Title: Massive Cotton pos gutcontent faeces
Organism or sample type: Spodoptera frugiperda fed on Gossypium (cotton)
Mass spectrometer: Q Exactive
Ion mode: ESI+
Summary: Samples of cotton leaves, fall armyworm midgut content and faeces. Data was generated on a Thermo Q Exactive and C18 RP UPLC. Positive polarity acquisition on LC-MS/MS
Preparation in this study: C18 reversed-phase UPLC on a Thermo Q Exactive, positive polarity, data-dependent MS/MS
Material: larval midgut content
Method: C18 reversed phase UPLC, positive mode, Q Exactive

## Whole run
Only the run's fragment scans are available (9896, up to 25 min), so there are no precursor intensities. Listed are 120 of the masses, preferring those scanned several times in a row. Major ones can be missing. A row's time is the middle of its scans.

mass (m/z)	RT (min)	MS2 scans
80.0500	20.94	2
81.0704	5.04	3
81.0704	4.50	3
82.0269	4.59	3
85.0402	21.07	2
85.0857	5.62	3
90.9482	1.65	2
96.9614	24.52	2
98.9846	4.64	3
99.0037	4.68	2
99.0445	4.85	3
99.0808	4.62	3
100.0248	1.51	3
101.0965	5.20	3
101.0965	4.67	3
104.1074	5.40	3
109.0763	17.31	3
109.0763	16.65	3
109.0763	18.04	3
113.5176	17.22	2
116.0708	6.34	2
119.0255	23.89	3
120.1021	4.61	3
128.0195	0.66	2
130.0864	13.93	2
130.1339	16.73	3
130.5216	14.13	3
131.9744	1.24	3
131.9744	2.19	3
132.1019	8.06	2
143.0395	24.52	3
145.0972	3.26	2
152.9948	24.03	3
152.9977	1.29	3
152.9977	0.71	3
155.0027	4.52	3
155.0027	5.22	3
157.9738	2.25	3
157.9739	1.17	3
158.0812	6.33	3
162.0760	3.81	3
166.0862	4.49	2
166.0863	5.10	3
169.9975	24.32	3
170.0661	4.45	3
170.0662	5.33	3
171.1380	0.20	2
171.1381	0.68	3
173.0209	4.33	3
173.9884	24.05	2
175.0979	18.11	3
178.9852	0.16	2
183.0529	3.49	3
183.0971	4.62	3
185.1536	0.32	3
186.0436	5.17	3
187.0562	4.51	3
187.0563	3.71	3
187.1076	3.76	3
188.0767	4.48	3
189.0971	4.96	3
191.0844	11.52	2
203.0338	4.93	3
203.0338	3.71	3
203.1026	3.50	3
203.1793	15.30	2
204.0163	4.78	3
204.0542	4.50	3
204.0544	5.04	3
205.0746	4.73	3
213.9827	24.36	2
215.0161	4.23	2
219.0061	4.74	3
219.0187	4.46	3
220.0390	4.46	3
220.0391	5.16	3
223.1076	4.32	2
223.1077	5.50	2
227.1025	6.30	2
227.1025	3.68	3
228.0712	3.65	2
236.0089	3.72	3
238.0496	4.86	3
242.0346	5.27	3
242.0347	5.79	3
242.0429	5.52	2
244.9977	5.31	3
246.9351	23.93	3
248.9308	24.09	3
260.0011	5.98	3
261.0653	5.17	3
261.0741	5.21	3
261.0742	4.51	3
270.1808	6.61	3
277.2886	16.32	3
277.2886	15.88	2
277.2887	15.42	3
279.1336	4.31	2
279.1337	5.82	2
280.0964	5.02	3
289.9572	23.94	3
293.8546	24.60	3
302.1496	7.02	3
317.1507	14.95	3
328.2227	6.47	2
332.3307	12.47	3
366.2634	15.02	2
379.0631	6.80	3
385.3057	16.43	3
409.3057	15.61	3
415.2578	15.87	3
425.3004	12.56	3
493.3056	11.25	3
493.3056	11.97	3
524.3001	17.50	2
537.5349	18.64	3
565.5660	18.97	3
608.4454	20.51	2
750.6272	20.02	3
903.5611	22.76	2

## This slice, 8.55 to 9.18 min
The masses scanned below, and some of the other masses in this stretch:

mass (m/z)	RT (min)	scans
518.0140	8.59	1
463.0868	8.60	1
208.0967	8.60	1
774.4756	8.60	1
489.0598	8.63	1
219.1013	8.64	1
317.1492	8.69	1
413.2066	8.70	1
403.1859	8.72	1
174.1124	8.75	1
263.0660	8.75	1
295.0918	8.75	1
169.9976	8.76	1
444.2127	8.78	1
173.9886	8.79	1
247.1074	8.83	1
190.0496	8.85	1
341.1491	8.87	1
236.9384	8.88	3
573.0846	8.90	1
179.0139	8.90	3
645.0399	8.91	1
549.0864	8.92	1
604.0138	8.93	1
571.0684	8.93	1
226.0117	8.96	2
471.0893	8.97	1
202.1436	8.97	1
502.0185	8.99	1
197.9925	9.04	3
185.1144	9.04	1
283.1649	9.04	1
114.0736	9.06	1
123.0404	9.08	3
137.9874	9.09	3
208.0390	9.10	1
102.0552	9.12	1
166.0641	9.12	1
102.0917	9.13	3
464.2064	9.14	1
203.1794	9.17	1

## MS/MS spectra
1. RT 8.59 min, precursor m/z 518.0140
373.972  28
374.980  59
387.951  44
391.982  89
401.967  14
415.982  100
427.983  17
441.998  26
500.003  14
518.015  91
Likely inorganic or metal-containing ion. Confidence 0.80.

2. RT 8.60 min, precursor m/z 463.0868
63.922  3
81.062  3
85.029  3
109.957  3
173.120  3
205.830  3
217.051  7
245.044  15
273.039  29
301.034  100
Ion formula C21H19O12+; adduct and structure open. Confidence 0.98.
Annotated peaks:
- 217.051 C12H9O4+
- 245.044 C13H9O5+
- 273.039 C14H9O6+
- 301.034 C15H9O7+

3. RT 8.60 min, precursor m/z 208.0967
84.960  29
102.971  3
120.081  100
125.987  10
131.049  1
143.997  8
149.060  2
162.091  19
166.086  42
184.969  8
C11H13NO3, seen as [M+H]+. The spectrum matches N-acetylphenylalanine, CC(=O)NC(Cc1ccccc1)C(=O)O (MSI level 2).
Annotated peaks:
- 120.081 C8H10N+ phenylalanine immonium
- 131.049 C9H7O+ (loss of C2H7NO2)
- 149.060 C9H9O2+ from *C(Cc1ccccc1)C(=O)O
- 162.091 C10H12NO+ (loss of CH2O2)
- 166.086 C9H12NO2+ (loss of C2H2O)

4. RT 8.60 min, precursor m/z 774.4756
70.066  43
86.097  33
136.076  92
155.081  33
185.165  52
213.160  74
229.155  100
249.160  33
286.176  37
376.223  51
Ion C39H64N7O9+, likely [M+H]+ of C39H63N7O9; structure open. Confidence 0.99.
Annotated peaks:
- 70.066 C4H8N+
- 86.097 C5H12N+
- 136.076 C8H10NO+
- 155.081 C7H11N2O2+
- 185.165 C10H21N2O+
- 213.160 C11H21N2O2+
- 229.155 C11H21N2O3+
- 249.160 C14H21N2O2+
- 286.176 C13H24N3O4+
- 376.223 C20H30N3O4+

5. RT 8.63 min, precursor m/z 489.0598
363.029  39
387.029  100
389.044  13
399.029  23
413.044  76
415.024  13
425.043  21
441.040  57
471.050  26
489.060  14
Neutral losses: H2O to 471.050. Ranked ion formulas (unconfirmed): C21H17N2O10S+, score 0.22.

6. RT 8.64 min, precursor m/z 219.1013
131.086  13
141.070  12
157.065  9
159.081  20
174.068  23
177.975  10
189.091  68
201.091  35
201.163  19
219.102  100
Ion formula C13H15O3+; adduct and structure open. Confidence 1.00.
Annotated peaks:
- 131.086 C10H11+ (loss of C3H4O3)
- 141.070 C11H9+ (loss of C2H6O3)
- 157.065 C11H9O+ (loss of C2H6O2)
- 159.081 C11H11O+ (loss of C2H4O2)
- 174.068 C11H10O2+•
- 189.091 C12H13O2+ (loss of CH2O)
- 201.091 C13H13O2+ (loss of H2O)
- 219.102 C13H15O3+ (precursor)

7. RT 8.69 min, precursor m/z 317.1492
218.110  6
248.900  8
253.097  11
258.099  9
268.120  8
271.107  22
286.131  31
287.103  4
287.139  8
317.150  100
Neutral losses: CH2O to 287.139, C2H6O to 271.107.

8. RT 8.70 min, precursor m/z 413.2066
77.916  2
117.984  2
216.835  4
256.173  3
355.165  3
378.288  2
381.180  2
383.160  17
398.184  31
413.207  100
Best ion formula, uncertain: C23H29N2O5+. Confidence 0.74.
Annotated peaks:
- 355.165 C20H23N2O4+ (loss of C3H6O)
- 383.160 C21H23N2O5+ (loss of C2H6)
- 398.184 C22H26N2O5+•
- 413.207 C23H29N2O5+ (precursor)
Possible structures for C23H28N2O5 [M+H]+ (probability):
- Gardneramine, COCC=C1CN2C3CC45C(=Nc6c(OC)cc(OC)c(OC)c64)OCC3C1CC25, p=31%
- Gardneramin, COCC=C1CN2C3CC45C(=Nc6cc(OC)c(OC)c(OC)c64)OCC3C1CC25, p=18%
- not listed, p=51%

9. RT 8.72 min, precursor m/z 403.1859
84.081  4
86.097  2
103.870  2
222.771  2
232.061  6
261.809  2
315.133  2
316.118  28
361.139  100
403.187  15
Neutral losses: C3H6 to 361.139. Ranked ion formulas (unconfirmed): C21H27N2O6+, score 0.70. The first would be C21H26N2O6 as [M+H]+. Assuming C21H27N2O6+: fragment formulas: 361.139 C18H21N2O6+, 316.118 C17H18NO5+, 232.061 C12H10NO4+, 84.081 C5H10N+.

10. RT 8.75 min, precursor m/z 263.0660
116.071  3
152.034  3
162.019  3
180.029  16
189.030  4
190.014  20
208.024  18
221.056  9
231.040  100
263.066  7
Best ion formula, uncertain: C12H11N2O5+. Confidence 0.76.
Annotated peaks:
- 180.029 C8H6NO4+ (loss of C4H5NO)
- 208.024 C9H6NO5+ (loss of C3H5N)
- 221.056 C10H9N2O4+ (loss of C2H2O)
- 231.040 C11H7N2O4+ (loss of CH4O)
- 263.066 C12H11N2O5+ (precursor)

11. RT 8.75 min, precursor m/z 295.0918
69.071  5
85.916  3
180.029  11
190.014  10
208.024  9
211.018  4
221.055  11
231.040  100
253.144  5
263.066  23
Neutral losses: CH4O to 263.066. Ranked ion formulas (unconfirmed): C13H15N2O6+, score 0.79. The first would be C13H14N2O6 as [M+H]+. Assuming C13H15N2O6+: fragments: 263.066 C12H11N2O5+, 231.040 C11H7N2O4+, 221.055 C10H9N2O4+, 208.024 C9H6NO5+, 180.029 C8H6NO4+, 69.071 C5H9+.

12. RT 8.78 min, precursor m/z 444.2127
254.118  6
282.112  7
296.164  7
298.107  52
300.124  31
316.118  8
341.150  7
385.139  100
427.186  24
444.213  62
Best ion formula, uncertain: C23H30N3O6+. Confidence 0.51.
Annotated peaks:
- 254.118 C16H16NO2+
- 282.112 C17H16NO3+
- 296.164 C19H22NO2+
- 298.107 C17H16NO4+
- 300.124 C17H18NO4+
- 316.118 C17H18NO5+
- 341.150 C19H21N2O4+
- 385.139 C20H21N2O6+ (loss of C3H9N)
- 427.186 C23H27N2O6+ (loss of NH3)
- 444.213 C23H30N3O6+ (precursor)

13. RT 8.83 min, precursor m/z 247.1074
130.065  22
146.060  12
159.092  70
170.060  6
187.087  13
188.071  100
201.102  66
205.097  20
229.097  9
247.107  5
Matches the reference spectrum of N-Acetyltryptophan. Formula C13H14N2O3, ion [M+H]+, structure CC(O)=NC(Cc1c[nH]c2ccccc12)C(=O)O.
Annotated peaks:
- 130.065 C9H8N+ indolylmethyl (quinolinium)
- 146.060 C9H8NO+
- 159.092 C10H11N2+ tryptophan immonium
- 170.060 C11H8NO+ (loss of C2H7NO2)
- 187.087 C11H11N2O+ (loss of C2H4O2)
- 188.071 C11H10NO2+ from *C(Cc1c[nH]c2ccccc12)C(=O)O
- 201.102 C12H13N2O+ (loss of CH2O2)
- 205.097 C11H13N2O2+ (loss of C2H2O)
- 247.107 C13H15N2O3+ (precursor)

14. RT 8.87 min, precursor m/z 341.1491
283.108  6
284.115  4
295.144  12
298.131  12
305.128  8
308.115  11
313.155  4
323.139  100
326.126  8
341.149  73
Ion C19H21N2O4+, likely [M+H]+ of C19H20N2O4; structure open. Confidence 0.91.
Annotated peaks:
- 283.108 C16H15N2O3+ (loss of C3H6O)
- 295.144 C18H19N2O2+ (loss of CH2O2)
- 298.131 C17H18N2O3+•
- 308.115 C18H16N2O3+•
- 313.155 C18H21N2O3+ (loss of CO)
- 323.139 C19H19N2O3+ (loss of H2O)
- 341.149 C19H21N2O4+ (precursor)
Possible structures for C19H20N2O4 [M+H]+ (probability):
- Nonocarboline C, CC(C)(O)CCCC(=O)c1nc(C(=O)O)cc2c1[nH]c1ccccc12, p=7%
- Nonocarboline D, CC(O)CCCCC(=O)c1nc(C(=O)O)cc2c1[nH]c1ccccc12, p=7%
- not listed, p=86%

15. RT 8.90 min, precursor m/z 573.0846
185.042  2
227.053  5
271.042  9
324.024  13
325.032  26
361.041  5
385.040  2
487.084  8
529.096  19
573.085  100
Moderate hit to Quercetin 3-O-malonylglucoside, O=C(O)CC(=O)OCC1OC(Oc2c(-c3ccc(O)c(O)c3)oc3cc(O)cc(O)c3c2=O)C(O)C(O)C1O; C24H22O15 as [M+Na]+. The formula is firmer than the structure.
Annotated peaks:
- 185.042 C6H10NaO5+
- 227.053 C8H12NaO6+
- 324.024 C15H9NaO7+•
- 325.032 C15H10NaO7+
- 361.041 C13H13O12+
- 385.040 C15H13O12+
- 529.096 C23H22NaO13+ (loss of CO2)
- 573.085 C24H22NaO15+ (precursor)

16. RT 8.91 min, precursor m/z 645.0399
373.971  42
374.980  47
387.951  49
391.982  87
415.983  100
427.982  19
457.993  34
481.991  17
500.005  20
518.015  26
Likely inorganic or metal-containing ion. Confidence 0.80.

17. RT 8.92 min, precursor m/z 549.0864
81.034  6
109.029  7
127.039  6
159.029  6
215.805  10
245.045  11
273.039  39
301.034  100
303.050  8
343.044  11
Ion formula C24H21O15+; adduct and structure open. Confidence 0.97.
Annotated peaks:
- 81.034 C5H5O+
- 109.029 C6H5O2+
- 127.039 C6H7O3+
- 159.029 C6H7O5+
- 245.045 C13H9O5+
- 273.039 C14H9O6+
- 301.034 C15H9O7+
- 303.050 C15H11O7+
- 343.044 C17H11O8+

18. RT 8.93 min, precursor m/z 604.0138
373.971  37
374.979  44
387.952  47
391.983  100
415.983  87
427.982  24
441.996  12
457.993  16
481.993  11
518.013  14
Likely inorganic or metal-containing ion. Confidence 0.80.

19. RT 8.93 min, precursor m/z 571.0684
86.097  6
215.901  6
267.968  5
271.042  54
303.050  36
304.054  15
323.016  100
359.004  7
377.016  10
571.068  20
Ion C24H20NaO15+, likely [M+Na]+ of C24H20O15; structure open. Confidence 0.94.
Annotated peaks:
- 271.042 C9H12NaO8+
- 303.050 C15H11O7+
- 323.016 C15H8NaO7+
- 571.068 C24H20NaO15+ (precursor)

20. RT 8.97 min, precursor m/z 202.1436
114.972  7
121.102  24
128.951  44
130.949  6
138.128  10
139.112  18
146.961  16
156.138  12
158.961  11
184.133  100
Ion C10H20NO3+, likely [M+H]+ of C10H19NO3; structure open. Confidence 0.97.
Annotated peaks:
- 121.102 C9H13+
- 138.128 C9H16N+ (loss of CH2O2 + H2O)
- 139.112 C9H15O+ (loss of CH5NO2)
- 156.138 C9H18NO+ (loss of CH2O2)
- 184.133 C10H18NO2+ (loss of H2O)
Possible structures for C10H19NO3 [M+H]+ (probability):
- 10-amino-10-oxodecanoic acid, NC(=O)CCCCCCCCC(=O)O, p=46%
- not listed, p=54%

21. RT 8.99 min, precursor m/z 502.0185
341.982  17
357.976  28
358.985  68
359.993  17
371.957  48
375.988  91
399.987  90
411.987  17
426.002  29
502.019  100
Likely inorganic or metal-containing ion. Confidence 0.80.

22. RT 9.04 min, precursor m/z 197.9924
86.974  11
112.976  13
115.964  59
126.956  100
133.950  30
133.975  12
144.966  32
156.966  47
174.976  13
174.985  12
Likely inorganic or metal-containing ion. Confidence 0.80.

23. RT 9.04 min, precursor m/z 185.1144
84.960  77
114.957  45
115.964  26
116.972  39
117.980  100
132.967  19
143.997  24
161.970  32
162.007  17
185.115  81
Likely inorganic or metal-containing ion. Confidence 0.80.

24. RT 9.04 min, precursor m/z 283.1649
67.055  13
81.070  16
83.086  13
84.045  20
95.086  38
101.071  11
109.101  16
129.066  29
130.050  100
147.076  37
Ion formula C14H23N2O4+; adduct and structure open. Confidence 0.99.
Annotated peaks:
- 67.055 C5H7+
- 81.070 C6H9+
- 83.086 C6H11+
- 84.045 C4H6NO+
- 95.086 C7H11+
- 101.071 C4H9N2O+
- 109.101 C8H13+
- 129.066 C5H9N2O2+
- 130.050 C5H8NO3+
- 147.076 C5H11N2O3+

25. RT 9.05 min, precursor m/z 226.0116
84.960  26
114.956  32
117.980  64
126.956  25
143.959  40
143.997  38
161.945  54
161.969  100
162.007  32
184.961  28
Likely inorganic or metal-containing ion. Confidence 0.80.

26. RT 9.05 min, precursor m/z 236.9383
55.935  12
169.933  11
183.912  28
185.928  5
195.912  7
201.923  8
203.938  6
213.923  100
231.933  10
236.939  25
Likely inorganic or metal-containing ion. Confidence 0.80.

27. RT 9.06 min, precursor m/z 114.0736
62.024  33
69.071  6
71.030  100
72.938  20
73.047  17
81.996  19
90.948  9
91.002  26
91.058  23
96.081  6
Unknown.

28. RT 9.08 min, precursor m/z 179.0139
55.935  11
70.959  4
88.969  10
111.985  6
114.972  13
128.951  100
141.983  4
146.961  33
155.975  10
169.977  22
Likely inorganic or metal-containing ion. Confidence 0.80.

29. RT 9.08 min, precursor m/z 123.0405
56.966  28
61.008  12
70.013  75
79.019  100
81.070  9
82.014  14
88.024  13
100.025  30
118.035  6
Reads as magnesium adduct ion (MgC4H7N2O+). Confidence 0.75.

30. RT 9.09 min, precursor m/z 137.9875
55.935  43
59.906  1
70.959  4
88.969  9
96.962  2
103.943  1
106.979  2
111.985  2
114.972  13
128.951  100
Likely inorganic or metal-containing ion. Confidence 0.80.

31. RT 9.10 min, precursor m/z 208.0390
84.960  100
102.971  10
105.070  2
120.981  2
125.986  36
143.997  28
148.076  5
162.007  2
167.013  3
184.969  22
Reads as calcium adduct ion (CaC7H10N3O2+). Confidence 0.66.

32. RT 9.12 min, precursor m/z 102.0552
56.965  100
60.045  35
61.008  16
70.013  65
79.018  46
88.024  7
Ion C4H8NO2+, likely [M+H]+ of C4H7NO2; structure open. Some main peaks are unassigned, so the spectrum may be mixed.

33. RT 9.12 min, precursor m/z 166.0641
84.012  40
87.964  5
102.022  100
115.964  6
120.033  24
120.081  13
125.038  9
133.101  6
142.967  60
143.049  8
No confident match or formula.

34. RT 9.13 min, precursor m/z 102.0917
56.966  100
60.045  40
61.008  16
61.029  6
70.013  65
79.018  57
Best ion formula, uncertain: C5H12NO+. Another ion of the same compound would help confirm this. Some main peaks are unassigned, so the spectrum may be mixed.

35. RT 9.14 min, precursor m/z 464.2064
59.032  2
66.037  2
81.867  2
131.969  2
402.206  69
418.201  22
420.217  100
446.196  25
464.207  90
Best ion formula, uncertain: C27H30NO6+. Confidence 0.54.
Annotated peaks:
- 402.206 C26H28NO3+ (loss of CH2O3)
- 418.201 C26H28NO4+ (loss of CH2O2)
- 420.217 C26H30NO4+ (loss of CO2)
- 446.196 C27H28NO5+ (loss of H2O)
- 464.207 C27H30NO6+ (precursor)

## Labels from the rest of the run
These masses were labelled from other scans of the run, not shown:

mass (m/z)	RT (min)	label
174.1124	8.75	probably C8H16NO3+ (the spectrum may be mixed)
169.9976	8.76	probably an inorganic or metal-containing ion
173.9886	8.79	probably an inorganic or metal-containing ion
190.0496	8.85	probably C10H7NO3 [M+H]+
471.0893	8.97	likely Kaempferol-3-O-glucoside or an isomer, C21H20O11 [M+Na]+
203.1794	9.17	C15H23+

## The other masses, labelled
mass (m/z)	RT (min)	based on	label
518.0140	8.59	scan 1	probably an inorganic or metal-containing ion
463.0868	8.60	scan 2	C21H19O12+
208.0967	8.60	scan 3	putatively N-acetylphenylalanine, C11H13NO3 [M+H]+
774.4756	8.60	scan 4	probably C39H63N7O9 [M+H]+
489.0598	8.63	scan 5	unassigned
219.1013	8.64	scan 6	C13H15O3+
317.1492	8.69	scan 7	unassigned
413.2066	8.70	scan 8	tentatively C23H29N2O5+
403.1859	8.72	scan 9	unassigned
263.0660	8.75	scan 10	tentatively C12H11N2O5+
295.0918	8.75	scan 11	unassigned
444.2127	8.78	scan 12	tentatively C23H30N3O6+
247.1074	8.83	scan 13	putatively N-Acetyltryptophan, C13H14N2O3 [M+H]+
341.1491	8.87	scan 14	probably C19H20N2O4 [M+H]+
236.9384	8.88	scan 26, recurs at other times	probably an inorganic or metal-containing ion (perhaps background, or a peak's tail)
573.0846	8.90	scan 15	tentatively Quercetin 3-O-malonylglucoside or an isomer, C24H22O15 [M+Na]+
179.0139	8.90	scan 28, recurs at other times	probably an inorganic or metal-containing ion (perhaps background, or a peak's tail)
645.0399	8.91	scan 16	probably an inorganic or metal-containing ion
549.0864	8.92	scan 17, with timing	probably [M+H]+ of the molecule that gives 571.0684 (C24H20O15)
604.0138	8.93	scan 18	probably an inorganic or metal-containing ion
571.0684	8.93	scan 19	probably C24H20O15 [M+Na]+
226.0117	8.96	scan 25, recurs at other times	probably an inorganic or metal-containing ion (perhaps background, or a peak's tail)
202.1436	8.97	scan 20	probably C10H19NO3 [M+H]+
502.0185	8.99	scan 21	probably an inorganic or metal-containing ion
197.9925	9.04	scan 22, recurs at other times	probably an inorganic or metal-containing ion (perhaps background, or a peak's tail)
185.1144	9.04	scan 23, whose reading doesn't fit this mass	unassigned
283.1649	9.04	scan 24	C14H23N2O4+
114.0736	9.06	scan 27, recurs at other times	unassigned (perhaps background, or a peak's tail)
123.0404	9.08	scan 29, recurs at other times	probably a magnesium adduct ion (perhaps background, or a peak's tail)
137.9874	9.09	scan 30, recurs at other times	probably an inorganic or metal-containing ion (perhaps background, or a peak's tail)
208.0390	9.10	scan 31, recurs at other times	probably a calcium adduct ion (perhaps background, or a peak's tail)
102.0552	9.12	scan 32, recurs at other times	probably C4H7NO2 [M+H]+ (the spectrum may be mixed) (perhaps background, or a peak's tail)
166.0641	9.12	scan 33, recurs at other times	unassigned (perhaps background, or a peak's tail)
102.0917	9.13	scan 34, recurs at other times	tentatively C5H12NO+ (the spectrum may be mixed) (perhaps background, or a peak's tail)
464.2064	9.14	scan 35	tentatively C27H30NO6+

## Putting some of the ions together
- At 8.93 min, 2 masses probably come from one molecule, C24H20O15: 571.0684 [M+Na]+ and 549.0864 [M+H]+.